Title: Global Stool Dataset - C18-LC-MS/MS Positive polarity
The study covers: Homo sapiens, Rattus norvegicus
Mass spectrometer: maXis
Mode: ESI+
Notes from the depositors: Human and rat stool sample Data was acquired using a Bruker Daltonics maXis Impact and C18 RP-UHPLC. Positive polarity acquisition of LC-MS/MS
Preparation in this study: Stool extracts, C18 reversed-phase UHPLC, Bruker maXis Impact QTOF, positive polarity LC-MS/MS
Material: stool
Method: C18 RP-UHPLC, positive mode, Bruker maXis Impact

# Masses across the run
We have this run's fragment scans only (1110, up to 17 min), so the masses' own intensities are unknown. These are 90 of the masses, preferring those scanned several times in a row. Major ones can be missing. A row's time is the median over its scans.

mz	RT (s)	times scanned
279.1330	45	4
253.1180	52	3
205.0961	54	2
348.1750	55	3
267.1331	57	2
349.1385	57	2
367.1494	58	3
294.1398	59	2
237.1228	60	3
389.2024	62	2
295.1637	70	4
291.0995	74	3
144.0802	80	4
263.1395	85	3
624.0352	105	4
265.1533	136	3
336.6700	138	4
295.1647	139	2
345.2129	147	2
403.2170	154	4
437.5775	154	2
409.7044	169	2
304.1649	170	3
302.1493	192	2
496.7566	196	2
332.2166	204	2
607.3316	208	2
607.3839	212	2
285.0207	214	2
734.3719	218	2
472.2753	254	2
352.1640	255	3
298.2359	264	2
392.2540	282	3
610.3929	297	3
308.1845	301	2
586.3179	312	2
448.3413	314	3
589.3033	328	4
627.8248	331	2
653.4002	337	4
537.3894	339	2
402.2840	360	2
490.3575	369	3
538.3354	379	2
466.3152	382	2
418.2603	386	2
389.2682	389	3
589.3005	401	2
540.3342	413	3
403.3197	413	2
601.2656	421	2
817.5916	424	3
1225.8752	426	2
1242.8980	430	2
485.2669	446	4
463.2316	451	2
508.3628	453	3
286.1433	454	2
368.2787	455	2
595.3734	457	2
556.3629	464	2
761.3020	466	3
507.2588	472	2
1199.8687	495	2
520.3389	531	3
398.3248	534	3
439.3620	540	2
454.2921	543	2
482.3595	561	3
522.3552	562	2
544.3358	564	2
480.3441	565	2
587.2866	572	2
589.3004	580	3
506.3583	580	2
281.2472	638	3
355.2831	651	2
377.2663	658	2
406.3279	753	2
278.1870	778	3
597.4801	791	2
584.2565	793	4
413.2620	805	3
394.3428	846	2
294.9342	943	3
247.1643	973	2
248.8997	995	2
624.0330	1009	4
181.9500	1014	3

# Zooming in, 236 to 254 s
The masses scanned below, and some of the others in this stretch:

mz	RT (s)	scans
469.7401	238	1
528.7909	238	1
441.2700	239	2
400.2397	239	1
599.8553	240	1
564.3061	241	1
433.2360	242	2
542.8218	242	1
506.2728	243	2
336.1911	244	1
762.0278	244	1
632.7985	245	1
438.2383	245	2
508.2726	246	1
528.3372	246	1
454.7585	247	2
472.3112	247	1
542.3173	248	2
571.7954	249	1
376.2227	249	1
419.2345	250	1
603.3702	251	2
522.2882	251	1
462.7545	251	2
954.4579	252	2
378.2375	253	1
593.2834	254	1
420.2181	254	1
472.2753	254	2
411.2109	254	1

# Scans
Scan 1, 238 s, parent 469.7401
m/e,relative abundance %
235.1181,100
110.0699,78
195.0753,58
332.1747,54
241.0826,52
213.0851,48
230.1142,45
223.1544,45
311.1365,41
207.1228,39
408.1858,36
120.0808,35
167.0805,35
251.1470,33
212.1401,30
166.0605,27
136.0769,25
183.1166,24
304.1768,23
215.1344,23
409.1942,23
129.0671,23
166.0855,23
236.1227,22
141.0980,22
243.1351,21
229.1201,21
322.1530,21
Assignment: Fragments with one fitting formula: 120.0808 C8H10N+, 110.0699 C5H8N3+. Commonly read as 120.0808 (phenylalanine immonium), 110.0699 (histidine immonium), though other structures fit.

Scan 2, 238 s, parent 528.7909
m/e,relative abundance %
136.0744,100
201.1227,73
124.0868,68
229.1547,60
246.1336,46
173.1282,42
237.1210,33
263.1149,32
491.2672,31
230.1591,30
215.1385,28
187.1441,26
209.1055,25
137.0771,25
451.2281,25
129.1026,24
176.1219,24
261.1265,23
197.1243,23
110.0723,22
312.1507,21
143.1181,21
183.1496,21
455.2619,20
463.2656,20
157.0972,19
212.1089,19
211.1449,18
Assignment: Fragments with one fitting formula: 143.1181 C7H15N2O+, 129.1026 C6H13N2O+.

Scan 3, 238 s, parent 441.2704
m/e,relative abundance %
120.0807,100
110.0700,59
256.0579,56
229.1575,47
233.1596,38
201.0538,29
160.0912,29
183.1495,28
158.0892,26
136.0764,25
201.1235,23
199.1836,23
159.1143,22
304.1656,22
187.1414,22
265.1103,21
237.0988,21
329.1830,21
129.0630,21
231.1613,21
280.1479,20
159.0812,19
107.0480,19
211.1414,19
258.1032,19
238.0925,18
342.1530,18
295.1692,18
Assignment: Fragments with one fitting formula: 120.0807 C8H10N+, 110.0700 C5H8N3+. Commonly read as 120.0807 (phenylalanine immonium), 110.0700 (histidine immonium), though other structures fit.

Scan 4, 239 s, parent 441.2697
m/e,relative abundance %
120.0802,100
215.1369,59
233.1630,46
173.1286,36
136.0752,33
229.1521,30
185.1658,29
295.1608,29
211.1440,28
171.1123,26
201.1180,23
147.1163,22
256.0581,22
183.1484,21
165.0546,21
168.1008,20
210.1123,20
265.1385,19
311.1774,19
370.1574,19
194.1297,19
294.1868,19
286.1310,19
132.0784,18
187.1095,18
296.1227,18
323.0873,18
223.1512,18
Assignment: Fragments with one fitting formula: 147.1163 C11H15+, 120.0802 C8H10N+. Commonly read as 120.0802 (phenylalanine immonium), though other structures fit.

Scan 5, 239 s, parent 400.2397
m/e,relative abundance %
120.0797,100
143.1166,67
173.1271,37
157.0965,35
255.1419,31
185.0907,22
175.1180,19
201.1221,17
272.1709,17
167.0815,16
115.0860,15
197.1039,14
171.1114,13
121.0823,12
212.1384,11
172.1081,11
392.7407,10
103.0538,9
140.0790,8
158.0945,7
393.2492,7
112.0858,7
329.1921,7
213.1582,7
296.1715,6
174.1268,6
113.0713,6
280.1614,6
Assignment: Fragments with one fitting formula: 174.1268 C12H16N+, 120.0797 C8H10N+, 115.0860 C5H11N2O+, 113.0713 C5H9N2O+, 112.0858 C5H10N3+, 103.0538 C8H7+. Commonly read as 120.0797 (phenylalanine immonium), though other structures fit.

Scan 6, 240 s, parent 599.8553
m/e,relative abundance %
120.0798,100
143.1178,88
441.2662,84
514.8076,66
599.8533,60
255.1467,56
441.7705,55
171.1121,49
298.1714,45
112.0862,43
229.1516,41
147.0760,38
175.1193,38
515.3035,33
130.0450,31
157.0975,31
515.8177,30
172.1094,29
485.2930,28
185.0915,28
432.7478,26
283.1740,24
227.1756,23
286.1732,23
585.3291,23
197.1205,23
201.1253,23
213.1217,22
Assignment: Fragments with one fitting formula: 143.1178 C7H15N2O+, 120.0798 C8H10N+. Commonly read as 120.0798 (phenylalanine immonium), though other structures fit.

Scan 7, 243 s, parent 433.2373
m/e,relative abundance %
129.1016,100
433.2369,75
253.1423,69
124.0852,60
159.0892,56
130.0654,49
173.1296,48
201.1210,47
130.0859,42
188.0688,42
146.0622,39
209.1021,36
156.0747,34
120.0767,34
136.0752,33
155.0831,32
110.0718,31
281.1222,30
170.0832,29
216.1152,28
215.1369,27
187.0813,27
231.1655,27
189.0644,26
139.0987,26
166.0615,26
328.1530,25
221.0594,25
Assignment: Ion formula probably C20H37N2O6S+. A better scan would help confirm this. Estimated probability 0.65.
Peaks:
m/z 129.1016 C6H13N2O+
m/z 130.0654 C9H8N+
m/z 130.0859 C6H12NO2+
m/z 136.0752 C8H10NO+
m/z 146.0622 C6H12NOS+
m/z 166.0615 C9H10O3+•
m/z 170.0832 C11H10N2+•
m/z 188.0688 C11H10NO2+
m/z 189.0644 C10H9N2O2+
m/z 201.1210 C9H17N2O3+
m/z 209.1021 C8H17O6+
m/z 215.1369 C10H19N2O3+
m/z 221.0594 C15H9O2+
m/z 253.1423 C14H21O4+
m/z 433.2369 C20H37N2O6S+ (precursor)

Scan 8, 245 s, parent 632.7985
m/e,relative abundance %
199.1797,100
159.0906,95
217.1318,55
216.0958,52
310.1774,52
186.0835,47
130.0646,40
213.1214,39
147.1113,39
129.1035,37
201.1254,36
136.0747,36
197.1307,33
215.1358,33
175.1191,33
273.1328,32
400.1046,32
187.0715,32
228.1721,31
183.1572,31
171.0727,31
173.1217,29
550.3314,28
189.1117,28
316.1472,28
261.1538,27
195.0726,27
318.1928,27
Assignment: Fragments with one fitting formula: 159.0906 C10H11N2+, 147.1113 C6H15N2O2+, 130.0646 C9H8N+. Commonly read as 159.0906 (tryptophan immonium), 130.0646 (indole methylene), though other structures fit.

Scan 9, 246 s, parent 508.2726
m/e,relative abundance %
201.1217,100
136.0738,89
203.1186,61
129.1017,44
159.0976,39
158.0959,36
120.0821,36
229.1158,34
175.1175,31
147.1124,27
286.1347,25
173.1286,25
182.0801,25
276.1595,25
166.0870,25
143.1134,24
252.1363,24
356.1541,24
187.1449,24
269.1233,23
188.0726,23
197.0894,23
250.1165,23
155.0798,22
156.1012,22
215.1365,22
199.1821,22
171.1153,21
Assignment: Fragments with one fitting formula: 171.1153 C13H15+, 158.0959 C11H12N+.

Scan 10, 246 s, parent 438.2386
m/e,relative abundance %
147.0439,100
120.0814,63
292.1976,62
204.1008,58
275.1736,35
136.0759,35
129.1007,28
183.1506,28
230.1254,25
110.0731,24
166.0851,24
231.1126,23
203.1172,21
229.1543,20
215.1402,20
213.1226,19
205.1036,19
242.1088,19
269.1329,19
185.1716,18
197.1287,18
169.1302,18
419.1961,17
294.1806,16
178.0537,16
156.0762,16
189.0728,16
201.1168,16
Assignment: Likely Dicoumaroyl Spermidine, O=C(C=Cc1ccc(O)cc1)NCCCCNCCCNC(=O)C=Cc1ccc(O)cc1 or a close isomer (C25H31N3O4, [M+H]+). Estimated probability 0.75.
Peaks:
m/z 129.1007 C6H13N2O+
m/z 136.0759 C8H10NO+
m/z 147.0439 C9H7O2+
m/z 156.0762 C6H10N3O2+
m/z 166.0851 C9H12NO2+
m/z 203.1172 C12H15N2O+
m/z 204.1008 C12H14NO2+
m/z 213.1226 C10H17N2O3+
m/z 215.1402 C13H17N3+•
m/z 229.1543 C11H21N2O3+
m/z 231.1126 C13H15N2O2+
m/z 242.1088 C19H14+•
m/z 275.1736 C16H23N2O2+
m/z 294.1806 C15H24N3O3+
Ranked candidates for C25H31N3O4 [M+H]+:
47% Dicoumaroyl Spermidine, O=C(C=Cc1ccc(O)cc1)NCCCCNCCCNC(=O)C=Cc1ccc(O)cc1
10% O=C1CC(c2ccc(O)cc2)NCCCN(C(=O)C=Cc2ccc(O)cc2)CCCCN1
4% NCCCNCCCCN(C(=O)C=Cc1ccc(O)cc1)C(=O)C=Cc1ccc(O)cc1
39% other

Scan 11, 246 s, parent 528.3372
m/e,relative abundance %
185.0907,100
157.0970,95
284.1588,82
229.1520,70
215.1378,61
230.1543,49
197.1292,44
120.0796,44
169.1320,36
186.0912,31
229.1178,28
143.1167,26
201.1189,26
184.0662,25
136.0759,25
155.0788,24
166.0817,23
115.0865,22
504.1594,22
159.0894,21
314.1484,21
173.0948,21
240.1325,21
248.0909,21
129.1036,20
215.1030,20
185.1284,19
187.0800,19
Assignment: Fragments with one fitting formula: 136.0759 C8H10NO+, 120.0796 C8H10N+, 115.0865 C5H11N2O+. Commonly read as 136.0759 (tyrosine immonium), 120.0796 (phenylalanine immonium), though other structures fit.

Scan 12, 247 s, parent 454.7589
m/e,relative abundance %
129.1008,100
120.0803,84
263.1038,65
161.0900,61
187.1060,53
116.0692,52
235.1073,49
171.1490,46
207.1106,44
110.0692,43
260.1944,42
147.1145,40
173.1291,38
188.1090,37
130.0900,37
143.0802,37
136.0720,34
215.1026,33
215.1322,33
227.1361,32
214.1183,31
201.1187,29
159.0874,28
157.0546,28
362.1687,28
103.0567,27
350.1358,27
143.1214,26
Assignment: Fragments with one fitting formula: 171.1490 C9H19N2O+, 143.0802 C6H11N2O2+, 120.0803 C8H10N+, 116.0692 C5H10NO2+. Commonly read as 120.0803 (phenylalanine immonium), though other structures fit.

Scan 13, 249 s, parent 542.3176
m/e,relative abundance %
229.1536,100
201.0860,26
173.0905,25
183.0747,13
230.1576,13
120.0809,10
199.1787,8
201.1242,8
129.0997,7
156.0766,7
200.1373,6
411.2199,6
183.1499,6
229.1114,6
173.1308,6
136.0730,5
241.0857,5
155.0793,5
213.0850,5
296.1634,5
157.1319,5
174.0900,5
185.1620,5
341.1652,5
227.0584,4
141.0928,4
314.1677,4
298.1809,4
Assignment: Ion formula probably C25H44N5O8+. Estimated probability 0.52.
Peaks:
m/z 120.0809 C8H10N+
m/z 156.0766 C6H10N3O2+
m/z 157.1319 C8H17N2O+
m/z 173.0905 C7H13N2O3+
m/z 173.1308 C13H17+
m/z 174.0900 C11H12NO+
m/z 183.0747 C8H11N2O3+
m/z 199.1787 C11H23N2O+
m/z 200.1373 C9H18N3O2+
m/z 201.0860 C8H13N2O4+
m/z 213.0850 C9H13N2O4+
m/z 229.1114 C5H17N4O6+
m/z 229.1536 C11H21N2O3+
m/z 241.0857 C15H13O3+
m/z 296.1634 C19H22NO2+
m/z 314.1677 C14H24N3O5+
m/z 341.1652 C11H25N4O8+
m/z 411.2199 C19H31N4O6+

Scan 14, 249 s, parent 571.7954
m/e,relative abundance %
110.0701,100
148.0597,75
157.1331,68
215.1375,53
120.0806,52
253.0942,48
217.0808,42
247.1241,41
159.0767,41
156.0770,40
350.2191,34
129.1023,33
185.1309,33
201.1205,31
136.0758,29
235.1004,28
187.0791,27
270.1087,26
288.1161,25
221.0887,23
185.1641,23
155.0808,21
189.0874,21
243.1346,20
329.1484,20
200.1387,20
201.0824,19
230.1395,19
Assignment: Fragments with one fitting formula: 157.1331 C8H17N2O+, 136.0758 C8H10NO+, 129.1023 C6H13N2O+, 120.0806 C8H10N+, 110.0701 C5H8N3+. Commonly read as 136.0758 (tyrosine immonium), 120.0806 (phenylalanine immonium), 110.0701 (histidine immonium), though other structures fit.

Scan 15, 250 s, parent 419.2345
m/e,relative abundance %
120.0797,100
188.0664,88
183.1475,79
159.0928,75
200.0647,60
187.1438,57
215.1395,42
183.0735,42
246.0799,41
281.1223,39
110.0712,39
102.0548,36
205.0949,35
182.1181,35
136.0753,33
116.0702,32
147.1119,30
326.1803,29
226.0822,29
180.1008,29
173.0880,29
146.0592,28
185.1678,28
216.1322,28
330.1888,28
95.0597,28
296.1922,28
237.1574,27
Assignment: Fragments with one fitting formula: 147.1119 C6H15N2O2+, 136.0753 C8H10NO+, 120.0797 C8H10N+, 116.0702 C5H10NO2+, 102.0548 C4H8NO2+, 95.0597 C5H7N2+. Commonly read as 136.0753 (tyrosine immonium), 120.0797 (phenylalanine immonium), though other structures fit.

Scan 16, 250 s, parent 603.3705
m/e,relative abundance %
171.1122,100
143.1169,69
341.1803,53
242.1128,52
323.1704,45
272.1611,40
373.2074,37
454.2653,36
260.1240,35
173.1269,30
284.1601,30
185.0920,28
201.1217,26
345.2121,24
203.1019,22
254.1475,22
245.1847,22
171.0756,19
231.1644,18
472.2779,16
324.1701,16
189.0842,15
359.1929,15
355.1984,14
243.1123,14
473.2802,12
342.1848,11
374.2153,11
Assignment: Likely formula C27H50N6O9 ([M+H]+, ion C27H51N6O9+). Estimated probability 0.93. Likely class: Carboxylic acids and derivatives.
Peaks:
m/z 143.1169 C7H15N2O+
m/z 171.0756 C7H11N2O3+
m/z 171.1122 C8H15N2O2+
m/z 173.1269 C8H17N2O2+
m/z 185.0920 C8H13N2O3+
m/z 201.1217 C9H17N2O3+
m/z 242.1128 C10H16N3O4+
m/z 243.1123 C14H15N2O2+
m/z 245.1847 C12H25N2O3+
m/z 254.1475 C12H20N3O3+
m/z 345.2121 C15H29N4O5+
m/z 355.1984 C18H29NO6+•
m/z 373.2074 C16H29N4O6+
m/z 374.2153 C18H32NO7+
m/z 472.2779 C26H38N3O5+
m/z 473.2802 C23H41N2O8+

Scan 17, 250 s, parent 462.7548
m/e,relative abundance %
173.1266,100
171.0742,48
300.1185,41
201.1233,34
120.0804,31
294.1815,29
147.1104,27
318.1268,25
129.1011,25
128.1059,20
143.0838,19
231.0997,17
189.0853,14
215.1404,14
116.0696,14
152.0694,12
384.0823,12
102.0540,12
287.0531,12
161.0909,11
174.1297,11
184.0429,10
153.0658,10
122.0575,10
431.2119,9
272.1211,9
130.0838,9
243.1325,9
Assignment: Fragments with one fitting formula: 161.0909 C6H13N2O3+, 120.0804 C8H10N+, 116.0696 C5H10NO2+, 102.0540 C4H8NO2+. Commonly read as 120.0804 (phenylalanine immonium), though other structures fit.

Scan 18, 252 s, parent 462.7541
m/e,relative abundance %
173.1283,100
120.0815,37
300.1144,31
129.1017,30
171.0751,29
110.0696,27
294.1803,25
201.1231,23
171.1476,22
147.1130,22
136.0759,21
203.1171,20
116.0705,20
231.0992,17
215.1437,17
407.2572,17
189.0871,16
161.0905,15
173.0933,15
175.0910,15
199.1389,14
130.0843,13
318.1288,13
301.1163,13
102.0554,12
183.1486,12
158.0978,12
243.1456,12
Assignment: Fragments with one fitting formula: 171.0751 C7H11N2O3+, 161.0905 C6H13N2O3+, 136.0759 C8H10NO+, 116.0705 C5H10NO2+, 102.0554 C4H8NO2+. Commonly read as 136.0759 (tyrosine immonium), though other structures fit.

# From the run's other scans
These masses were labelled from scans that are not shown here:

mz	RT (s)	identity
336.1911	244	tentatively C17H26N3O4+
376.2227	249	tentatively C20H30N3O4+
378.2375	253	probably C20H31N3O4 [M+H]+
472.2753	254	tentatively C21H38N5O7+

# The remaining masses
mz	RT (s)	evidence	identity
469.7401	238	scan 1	no label
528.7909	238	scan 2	no label
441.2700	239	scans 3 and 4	no label
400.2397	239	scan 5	no label
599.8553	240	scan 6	no label
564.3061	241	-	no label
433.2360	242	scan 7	tentatively C20H37N2O6S+
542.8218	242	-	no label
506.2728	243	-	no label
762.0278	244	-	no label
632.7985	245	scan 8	no label
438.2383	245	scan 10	likely Dicoumaroyl Spermidine or an isomer, C25H31N3O4 [M+H]+
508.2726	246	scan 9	no label
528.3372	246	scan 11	no label
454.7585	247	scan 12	no label
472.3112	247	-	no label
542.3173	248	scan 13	tentatively C25H44N5O8+
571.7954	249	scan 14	no label
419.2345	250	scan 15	no label
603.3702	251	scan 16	probably C27H50N6O9 [M+H]+
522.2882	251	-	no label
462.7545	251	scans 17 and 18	no label
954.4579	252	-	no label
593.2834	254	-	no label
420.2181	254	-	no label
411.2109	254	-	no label